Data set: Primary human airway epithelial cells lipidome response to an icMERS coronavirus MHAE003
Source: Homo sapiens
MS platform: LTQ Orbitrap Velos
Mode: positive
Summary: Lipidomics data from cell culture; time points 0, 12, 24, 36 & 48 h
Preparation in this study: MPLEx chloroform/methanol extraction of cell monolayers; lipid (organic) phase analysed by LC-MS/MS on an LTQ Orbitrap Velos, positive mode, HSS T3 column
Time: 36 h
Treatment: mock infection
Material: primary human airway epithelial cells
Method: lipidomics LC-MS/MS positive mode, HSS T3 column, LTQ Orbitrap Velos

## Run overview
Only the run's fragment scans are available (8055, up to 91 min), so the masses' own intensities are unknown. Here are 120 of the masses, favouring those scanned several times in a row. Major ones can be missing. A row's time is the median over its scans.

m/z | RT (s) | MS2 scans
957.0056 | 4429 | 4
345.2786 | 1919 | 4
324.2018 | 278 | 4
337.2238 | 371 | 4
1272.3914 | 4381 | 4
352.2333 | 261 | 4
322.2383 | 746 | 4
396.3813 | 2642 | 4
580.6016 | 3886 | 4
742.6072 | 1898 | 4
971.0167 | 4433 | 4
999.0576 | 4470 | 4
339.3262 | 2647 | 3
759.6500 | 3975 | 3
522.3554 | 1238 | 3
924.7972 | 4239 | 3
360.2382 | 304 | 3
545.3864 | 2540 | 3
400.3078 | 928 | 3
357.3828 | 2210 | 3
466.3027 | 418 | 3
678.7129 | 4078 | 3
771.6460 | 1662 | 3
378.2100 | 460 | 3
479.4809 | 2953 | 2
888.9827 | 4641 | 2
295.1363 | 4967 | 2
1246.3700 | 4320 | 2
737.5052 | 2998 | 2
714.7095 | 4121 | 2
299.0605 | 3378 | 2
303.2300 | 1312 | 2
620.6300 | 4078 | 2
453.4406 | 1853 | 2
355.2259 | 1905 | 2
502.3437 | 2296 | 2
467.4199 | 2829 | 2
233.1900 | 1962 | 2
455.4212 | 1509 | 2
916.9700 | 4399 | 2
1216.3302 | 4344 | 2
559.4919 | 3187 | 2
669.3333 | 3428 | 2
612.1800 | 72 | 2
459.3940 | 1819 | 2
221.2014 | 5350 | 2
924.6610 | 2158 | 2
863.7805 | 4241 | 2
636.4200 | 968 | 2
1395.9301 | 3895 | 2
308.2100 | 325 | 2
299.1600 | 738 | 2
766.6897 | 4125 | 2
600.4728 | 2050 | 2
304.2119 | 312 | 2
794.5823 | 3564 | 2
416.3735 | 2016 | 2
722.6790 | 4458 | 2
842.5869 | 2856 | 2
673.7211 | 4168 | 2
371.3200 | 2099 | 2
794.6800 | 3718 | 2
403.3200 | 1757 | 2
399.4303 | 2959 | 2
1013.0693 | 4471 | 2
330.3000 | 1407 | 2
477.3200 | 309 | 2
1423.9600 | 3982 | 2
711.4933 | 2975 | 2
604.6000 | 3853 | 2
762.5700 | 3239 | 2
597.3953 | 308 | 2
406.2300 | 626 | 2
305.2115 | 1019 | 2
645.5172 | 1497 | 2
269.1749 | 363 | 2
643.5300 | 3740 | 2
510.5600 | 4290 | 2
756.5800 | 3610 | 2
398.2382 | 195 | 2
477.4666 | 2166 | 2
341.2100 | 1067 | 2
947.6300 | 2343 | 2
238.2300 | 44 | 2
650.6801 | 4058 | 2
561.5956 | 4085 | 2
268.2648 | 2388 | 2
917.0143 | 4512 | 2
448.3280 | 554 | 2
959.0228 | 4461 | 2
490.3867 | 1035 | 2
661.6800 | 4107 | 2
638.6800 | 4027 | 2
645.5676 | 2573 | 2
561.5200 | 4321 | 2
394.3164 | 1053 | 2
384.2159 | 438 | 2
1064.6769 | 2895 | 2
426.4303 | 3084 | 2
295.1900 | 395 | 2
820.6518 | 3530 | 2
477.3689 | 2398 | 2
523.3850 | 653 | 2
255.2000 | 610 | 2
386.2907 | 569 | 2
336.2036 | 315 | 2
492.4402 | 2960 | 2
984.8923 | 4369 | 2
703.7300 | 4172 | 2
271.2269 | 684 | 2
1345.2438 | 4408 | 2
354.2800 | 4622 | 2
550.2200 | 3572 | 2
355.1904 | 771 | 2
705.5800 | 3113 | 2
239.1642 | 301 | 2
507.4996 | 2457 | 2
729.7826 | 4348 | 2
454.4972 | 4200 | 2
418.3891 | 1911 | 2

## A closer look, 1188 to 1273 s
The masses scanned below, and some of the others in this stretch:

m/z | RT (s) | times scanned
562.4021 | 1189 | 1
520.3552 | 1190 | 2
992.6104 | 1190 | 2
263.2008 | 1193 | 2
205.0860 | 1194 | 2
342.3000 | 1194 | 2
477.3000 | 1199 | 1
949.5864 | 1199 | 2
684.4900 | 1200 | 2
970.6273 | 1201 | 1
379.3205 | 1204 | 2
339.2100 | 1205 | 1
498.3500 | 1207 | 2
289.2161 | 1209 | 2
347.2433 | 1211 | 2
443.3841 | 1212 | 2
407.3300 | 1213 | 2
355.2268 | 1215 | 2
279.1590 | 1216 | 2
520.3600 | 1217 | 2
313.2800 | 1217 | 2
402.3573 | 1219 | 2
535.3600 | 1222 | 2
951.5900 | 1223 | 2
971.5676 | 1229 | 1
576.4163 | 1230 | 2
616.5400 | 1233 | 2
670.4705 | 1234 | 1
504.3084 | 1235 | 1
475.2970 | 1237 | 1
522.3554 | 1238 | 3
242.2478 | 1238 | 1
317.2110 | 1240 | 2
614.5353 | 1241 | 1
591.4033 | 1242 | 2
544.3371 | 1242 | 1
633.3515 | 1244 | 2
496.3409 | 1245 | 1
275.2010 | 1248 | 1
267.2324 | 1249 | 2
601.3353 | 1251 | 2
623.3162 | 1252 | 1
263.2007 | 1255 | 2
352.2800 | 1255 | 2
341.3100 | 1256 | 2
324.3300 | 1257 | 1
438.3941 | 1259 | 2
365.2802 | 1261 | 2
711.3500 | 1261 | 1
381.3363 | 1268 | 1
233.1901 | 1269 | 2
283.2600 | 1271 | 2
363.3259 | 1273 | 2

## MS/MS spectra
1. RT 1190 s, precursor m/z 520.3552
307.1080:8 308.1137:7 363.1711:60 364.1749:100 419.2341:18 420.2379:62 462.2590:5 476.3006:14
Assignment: Best ion formula, uncertain: C30H51NO4P+. This scan alone may not settle the call. Some main peaks are unassigned, so the spectrum may be mixed.

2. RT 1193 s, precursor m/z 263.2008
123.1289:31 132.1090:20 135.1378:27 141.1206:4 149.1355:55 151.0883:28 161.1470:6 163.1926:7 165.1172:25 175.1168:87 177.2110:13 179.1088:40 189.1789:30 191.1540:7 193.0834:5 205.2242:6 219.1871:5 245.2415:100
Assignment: Ion formula C17H27O2+; adduct and structure open. This scan alone may not settle the call. Some main peaks are unassigned, so the spectrum may be mixed.

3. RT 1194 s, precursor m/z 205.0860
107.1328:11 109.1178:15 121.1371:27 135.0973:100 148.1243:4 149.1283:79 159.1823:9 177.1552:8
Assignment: Ion formula C12H13O3+; adduct and structure open. This scan alone may not settle the call. Some main peaks are unassigned, so the spectrum may be mixed.

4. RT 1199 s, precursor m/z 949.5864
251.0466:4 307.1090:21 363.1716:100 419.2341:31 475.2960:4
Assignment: Best ion formula, uncertain: C56H87O8P2+. (p = 0.68)

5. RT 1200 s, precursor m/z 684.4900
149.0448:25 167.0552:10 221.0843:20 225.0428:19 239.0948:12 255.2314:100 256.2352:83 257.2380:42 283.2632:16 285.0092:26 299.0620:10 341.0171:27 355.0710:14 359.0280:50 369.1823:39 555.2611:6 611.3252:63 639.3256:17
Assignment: Likely siloxane background ion. This scan alone may not settle the call. (p = 0.75)

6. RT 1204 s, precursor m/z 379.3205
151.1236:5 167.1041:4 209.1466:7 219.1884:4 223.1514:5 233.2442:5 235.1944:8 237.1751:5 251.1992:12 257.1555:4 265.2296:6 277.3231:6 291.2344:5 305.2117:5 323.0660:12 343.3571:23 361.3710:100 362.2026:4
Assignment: Ion formula C24H43O3+; adduct and structure open. This scan alone may not settle the call. Some main peaks are unassigned, so the spectrum may be mixed.

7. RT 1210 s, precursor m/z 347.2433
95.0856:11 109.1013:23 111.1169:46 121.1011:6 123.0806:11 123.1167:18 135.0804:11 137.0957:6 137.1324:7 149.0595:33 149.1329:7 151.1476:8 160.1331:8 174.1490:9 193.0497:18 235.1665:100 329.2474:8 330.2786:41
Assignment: By mass alone: 151.1476 C11H19+, 137.1324 C10H17+, 123.1167 C9H15+, 121.1011 C9H13+, 111.1169 C8H15+, 109.1013 C8H13+, 95.0856 C7H11+.

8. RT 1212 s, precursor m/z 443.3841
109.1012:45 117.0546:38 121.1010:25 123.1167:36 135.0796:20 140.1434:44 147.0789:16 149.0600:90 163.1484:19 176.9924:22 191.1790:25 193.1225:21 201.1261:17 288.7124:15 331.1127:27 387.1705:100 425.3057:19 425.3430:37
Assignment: By mass alone: 163.1484 C12H19+, 140.1434 C9H18N+, 123.1167 C9H15+, 121.1010 C9H13+, 117.0546 C5H9O3+, 109.1012 C8H13+.

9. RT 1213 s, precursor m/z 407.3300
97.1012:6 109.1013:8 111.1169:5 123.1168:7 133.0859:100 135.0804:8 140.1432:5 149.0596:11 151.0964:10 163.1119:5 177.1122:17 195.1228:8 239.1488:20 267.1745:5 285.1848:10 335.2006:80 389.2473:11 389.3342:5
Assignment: By mass alone: 123.1168 C9H15+, 111.1169 C8H15+, 109.1013 C8H13+, 97.1012 C7H13+.

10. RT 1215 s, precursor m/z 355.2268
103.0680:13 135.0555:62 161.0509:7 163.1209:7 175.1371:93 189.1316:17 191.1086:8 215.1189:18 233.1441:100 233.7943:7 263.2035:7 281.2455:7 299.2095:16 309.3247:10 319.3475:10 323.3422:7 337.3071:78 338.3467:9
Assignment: Best ion formula, uncertain: C23H31O3+. This scan alone may not settle the call. Some main peaks are unassigned, so the spectrum may be mixed.

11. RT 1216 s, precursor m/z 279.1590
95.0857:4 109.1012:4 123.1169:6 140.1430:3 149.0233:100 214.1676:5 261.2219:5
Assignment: Likely formula C16H22O4 ([M+H]+, ion C16H23O4+). (p = 1.00). Likely class: Benzene and substituted derivatives.
Possible structures for C16H22O4 [M+H]+ (probability):
- Diisobutyl phthalate, CC(C)COC(=O)c1ccccc1C(=O)OCC(C)C 0.17
- Octyl hydrogen phthalate, CCCCCCCCOC(=O)c1ccccc1C(=O)O 0.12
- Dibutyl phthalate, CCCCOC(=O)c1ccccc1C(=O)OCCCC 0.08
- MEHP, CCCCC(CC)COC(=O)c1ccccc1C(=O)O 0.08
- none of these 0.55
Peak assignments:
- 149.0233: C8H5O3+ (C8H18O lost)
- 123.1169: C9H15+ (C7H8O4 lost)
- 109.1012: C8H13+ (C8H10O4 lost)

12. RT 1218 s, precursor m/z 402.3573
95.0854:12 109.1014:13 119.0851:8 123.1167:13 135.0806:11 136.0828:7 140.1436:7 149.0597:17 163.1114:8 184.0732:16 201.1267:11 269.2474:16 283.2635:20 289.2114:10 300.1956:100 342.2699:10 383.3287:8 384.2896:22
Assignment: Best ion formula, uncertain: C23H48NO4+. This scan alone may not settle the call.

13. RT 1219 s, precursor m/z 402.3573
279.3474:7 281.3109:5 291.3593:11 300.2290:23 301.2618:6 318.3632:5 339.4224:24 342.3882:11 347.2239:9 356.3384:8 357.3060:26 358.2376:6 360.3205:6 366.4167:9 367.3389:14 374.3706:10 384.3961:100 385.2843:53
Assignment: Best ion formula, uncertain: C23H48NO4+. This scan alone may not settle the call. Some main peaks are unassigned, so the spectrum may be mixed.

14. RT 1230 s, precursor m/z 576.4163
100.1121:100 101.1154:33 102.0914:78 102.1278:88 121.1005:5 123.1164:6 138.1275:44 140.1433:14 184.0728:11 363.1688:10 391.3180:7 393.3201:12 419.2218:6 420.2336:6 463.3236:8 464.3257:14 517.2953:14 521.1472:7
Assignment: By mass alone: 140.1433 C9H18N+, 138.1275 C9H16N+, 123.1164 C9H15+, 121.1005 C9H13+, 102.1278 C6H16N+, 100.1121 C6H14N+.

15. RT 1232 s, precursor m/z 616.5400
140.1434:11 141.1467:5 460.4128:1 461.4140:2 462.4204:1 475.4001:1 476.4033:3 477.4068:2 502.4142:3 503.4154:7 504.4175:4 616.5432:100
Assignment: Likely inorganic or metal-containing ion. This scan alone may not settle the call. (p = 0.78)

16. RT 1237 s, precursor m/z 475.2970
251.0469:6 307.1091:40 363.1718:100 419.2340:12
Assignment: Likely formula C28H43O4P ([M+H]+, ion C28H44O4P+). (p = 0.99). Likely class: Organic phosphoric acids and derivatives.
Possible structures for C28H43O4P [M+H]+ (probability):
- bis(2,4-ditert-butylphenyl) hydrogen phosphate, CC(C)(C)c1ccc(OP(=O)(O)Oc2ccc(C(C)(C)C)cc2C(C)(C)C)c(C(C)(C)C)c1 0.36
- none of these 0.64
Peak assignments:
- 419.2340: C24H36O4P+ (C4H8 lost)
- 363.1718: C20H28O4P+ (C8H16 lost)
- 307.1091: C16H20O4P+ (C12H24 lost)
- 251.0469: C12H12O4P+

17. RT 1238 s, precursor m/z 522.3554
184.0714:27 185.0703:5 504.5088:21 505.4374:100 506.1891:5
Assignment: Ion formula C26H53NO7P+; adduct and structure open. This scan alone may not settle the call. Some main peaks are unassigned, so the spectrum may be mixed.

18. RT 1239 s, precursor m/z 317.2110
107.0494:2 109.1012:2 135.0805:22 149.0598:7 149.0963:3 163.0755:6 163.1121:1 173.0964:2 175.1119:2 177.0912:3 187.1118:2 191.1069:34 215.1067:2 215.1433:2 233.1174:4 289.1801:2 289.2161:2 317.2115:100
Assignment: Ion formula C20H29O3+; adduct and structure open. (p = 0.99).
Peak assignments:
- 317.2115: C20H29O3+ (precursor)
- 289.2161: C19H29O2+ (CO lost)
- 289.1801: C18H25O3+ (C2H4 lost)
- 233.1174: C14H17O3+ (C6H12 lost)
- 215.1433: C15H19O+ (C5H10O2 lost)
- 215.1067: C14H15O2+ (C6H14O lost)
- 191.1069: C12H15O2+ (C8H14O lost)
- 187.1118: C13H15O+ (C7H14O2 lost)
- 177.0912: C11H13O2+ (C9H16O lost)
- 175.1119: C12H15O+ (C8H14O2 lost)
- 173.0964: C12H13O+ (C8H16O2 lost)
- 163.1121: C11H15O+ (C9H14O2 lost)
- 163.0755: C10H11O2+ (C10H18O lost)
- 149.0963: C10H13O+ (C10H16O2 lost)
- 149.0598: C9H9O2+ (C11H20O lost)
- 135.0805: C9H11O+ (C11H18O2 lost)
- 109.1012: C8H13+
- 107.0494: C7H7O+

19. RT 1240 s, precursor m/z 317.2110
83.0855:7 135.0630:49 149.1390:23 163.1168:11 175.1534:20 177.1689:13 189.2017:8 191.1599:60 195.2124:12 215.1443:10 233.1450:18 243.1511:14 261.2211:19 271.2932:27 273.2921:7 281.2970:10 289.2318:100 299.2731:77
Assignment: Ion formula C20H29O3+; adduct and structure open. This scan alone may not settle the call. Some main peaks are unassigned, so the spectrum may be mixed.

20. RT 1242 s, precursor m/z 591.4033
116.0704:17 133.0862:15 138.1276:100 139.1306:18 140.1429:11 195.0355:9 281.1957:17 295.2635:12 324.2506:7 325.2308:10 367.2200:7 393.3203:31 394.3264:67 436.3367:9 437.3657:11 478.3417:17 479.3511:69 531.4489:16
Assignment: By mass alone: 140.1429 C9H18N+, 138.1276 C9H16N+, 116.0704 C5H10NO2+.

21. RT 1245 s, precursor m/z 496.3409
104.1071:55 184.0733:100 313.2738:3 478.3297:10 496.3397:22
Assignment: [M+H]+ of LPC 16:0, C24H50NO7P (rule-based lipid annotation).
Peak assignments:
- 496.3397: C24H51NO7P+ (precursor)
- 478.3297: C24H49NO6P+ (H2O lost)
- 184.0733: C5H15NO4P+
- 104.1071: C5H14NO+

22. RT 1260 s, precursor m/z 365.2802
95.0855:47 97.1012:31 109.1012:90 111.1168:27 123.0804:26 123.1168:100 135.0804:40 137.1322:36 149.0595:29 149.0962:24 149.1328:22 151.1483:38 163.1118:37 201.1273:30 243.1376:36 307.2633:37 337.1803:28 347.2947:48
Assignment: By mass alone: 151.1483 C11H19+, 149.1328 C11H17+, 137.1322 C10H17+, 123.1168 C9H15+, 111.1168 C8H15+, 109.1012 C8H13+, 97.1012 C7H13+, 95.0855 C7H11+.

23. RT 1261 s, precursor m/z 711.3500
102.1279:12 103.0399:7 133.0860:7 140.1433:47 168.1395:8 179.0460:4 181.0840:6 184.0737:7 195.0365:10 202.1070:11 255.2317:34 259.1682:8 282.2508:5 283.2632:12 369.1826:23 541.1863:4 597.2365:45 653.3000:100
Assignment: By mass alone: 140.1433 C9H18N+, 102.1279 C6H16N+.

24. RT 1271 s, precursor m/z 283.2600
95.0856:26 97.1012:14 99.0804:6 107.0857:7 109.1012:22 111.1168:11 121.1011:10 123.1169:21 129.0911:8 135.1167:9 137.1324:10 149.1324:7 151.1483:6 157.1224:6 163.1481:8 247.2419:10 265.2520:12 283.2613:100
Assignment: Likely formula C18H34O2 ([M+H]+, ion C18H35O2+). (p = 0.92).
Peak assignments:
- 283.2613: C18H35O2+ (precursor)
- 265.2520: C18H33O+ (H2O lost)
- 247.2419: C18H31+ (2 H2O lost)
- 157.1224: C9H17O2+ (C9H18 lost)
- 151.1483: C11H19+ (C7H16O2 lost)
- 149.1324: C11H17+
- 137.1324: C10H17+ (C8H18O2 lost)
- 135.1167: C10H15+
- 129.0911: C7H13O2+ (C11H22 lost)
- 123.1169: C9H15+ (C9H20O2 lost)
- 121.1011: C9H13+
- 111.1168: C8H15+ (C10H20O2 lost)
- 109.1012: C8H13+ (C10H22O2 lost)
- 107.0857: C8H11+
- 99.0804: C6H11O+ (C12H24O lost)
- 97.1012: C7H13+ (C11H22O2 lost)
- 95.0856: C7H11+ (C11H24O2 lost)

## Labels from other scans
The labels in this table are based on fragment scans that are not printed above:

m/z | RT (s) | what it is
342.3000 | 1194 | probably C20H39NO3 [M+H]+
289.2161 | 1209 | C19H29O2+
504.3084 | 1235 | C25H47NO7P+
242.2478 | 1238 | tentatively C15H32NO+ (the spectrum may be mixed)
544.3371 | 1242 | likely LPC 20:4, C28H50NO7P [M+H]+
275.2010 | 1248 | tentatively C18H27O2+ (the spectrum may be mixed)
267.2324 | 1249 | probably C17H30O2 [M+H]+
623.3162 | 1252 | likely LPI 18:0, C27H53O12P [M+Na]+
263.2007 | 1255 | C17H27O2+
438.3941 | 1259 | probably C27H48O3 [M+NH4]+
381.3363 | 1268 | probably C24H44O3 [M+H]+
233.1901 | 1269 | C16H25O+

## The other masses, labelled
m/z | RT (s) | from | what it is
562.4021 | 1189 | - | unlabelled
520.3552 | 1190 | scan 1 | tentatively C30H51NO4P+ (the spectrum may be mixed)
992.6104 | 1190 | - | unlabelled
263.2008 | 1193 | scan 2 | probably C17H27O2+ (the spectrum may be mixed)
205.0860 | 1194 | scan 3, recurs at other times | probably C12H13O3+ (the spectrum may be mixed) (perhaps background, or a peak's tail)
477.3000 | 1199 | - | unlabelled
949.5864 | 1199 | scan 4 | tentatively C56H87O8P2+
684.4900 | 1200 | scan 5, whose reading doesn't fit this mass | unlabelled
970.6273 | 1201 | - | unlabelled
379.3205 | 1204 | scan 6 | probably C24H43O3+ (the spectrum may be mixed)
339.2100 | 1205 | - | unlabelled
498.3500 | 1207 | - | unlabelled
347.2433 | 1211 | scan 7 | unlabelled
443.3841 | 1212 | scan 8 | unlabelled
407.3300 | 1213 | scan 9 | unlabelled
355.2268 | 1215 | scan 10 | tentatively C23H31O3+ (the spectrum may be mixed)
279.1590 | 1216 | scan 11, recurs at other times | probably C16H22O4 [M+H]+ (perhaps background, or a peak's tail)
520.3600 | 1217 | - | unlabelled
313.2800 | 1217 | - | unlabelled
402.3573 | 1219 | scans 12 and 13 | tentatively C23H48NO4+
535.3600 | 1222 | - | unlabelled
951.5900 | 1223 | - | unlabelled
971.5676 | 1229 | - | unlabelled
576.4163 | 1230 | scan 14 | unlabelled
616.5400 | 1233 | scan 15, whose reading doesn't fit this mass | unlabelled
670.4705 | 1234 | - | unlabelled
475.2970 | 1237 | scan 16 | probably C28H43O4P [M+H]+
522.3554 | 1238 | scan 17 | probably C26H53NO7P+ (the spectrum may be mixed)
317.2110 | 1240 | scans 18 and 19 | C20H29O3+
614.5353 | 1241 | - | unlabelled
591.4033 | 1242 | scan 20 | unlabelled
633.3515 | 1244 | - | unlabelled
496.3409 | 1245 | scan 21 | LPC 16:0, C24H50NO7P [M+H]+
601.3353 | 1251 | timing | probably [M+H]+ of the molecule that gives 623.3162 (likely LPI 18:0)
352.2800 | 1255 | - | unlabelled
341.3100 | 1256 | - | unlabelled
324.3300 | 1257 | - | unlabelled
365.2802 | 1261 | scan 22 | unlabelled
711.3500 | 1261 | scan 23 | unlabelled
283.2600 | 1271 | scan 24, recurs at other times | probably C18H34O2 [M+H]+ (perhaps background, or a peak's tail)
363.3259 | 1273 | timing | probably [M+H-H2O]+ of the molecule that gives 381.3363 (C24H44O3)

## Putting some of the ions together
- At 1252 s, 2 masses probably come from one molecule, likely LPI 18:0 (C27H53O12P): 623.3162 [M+Na]+ and 601.3353 [M+H]+.
- At 1268 s, 2 masses probably come from one molecule, C24H44O3: 381.3363 [M+H]+ and 363.3259 [M+H-H2O]+.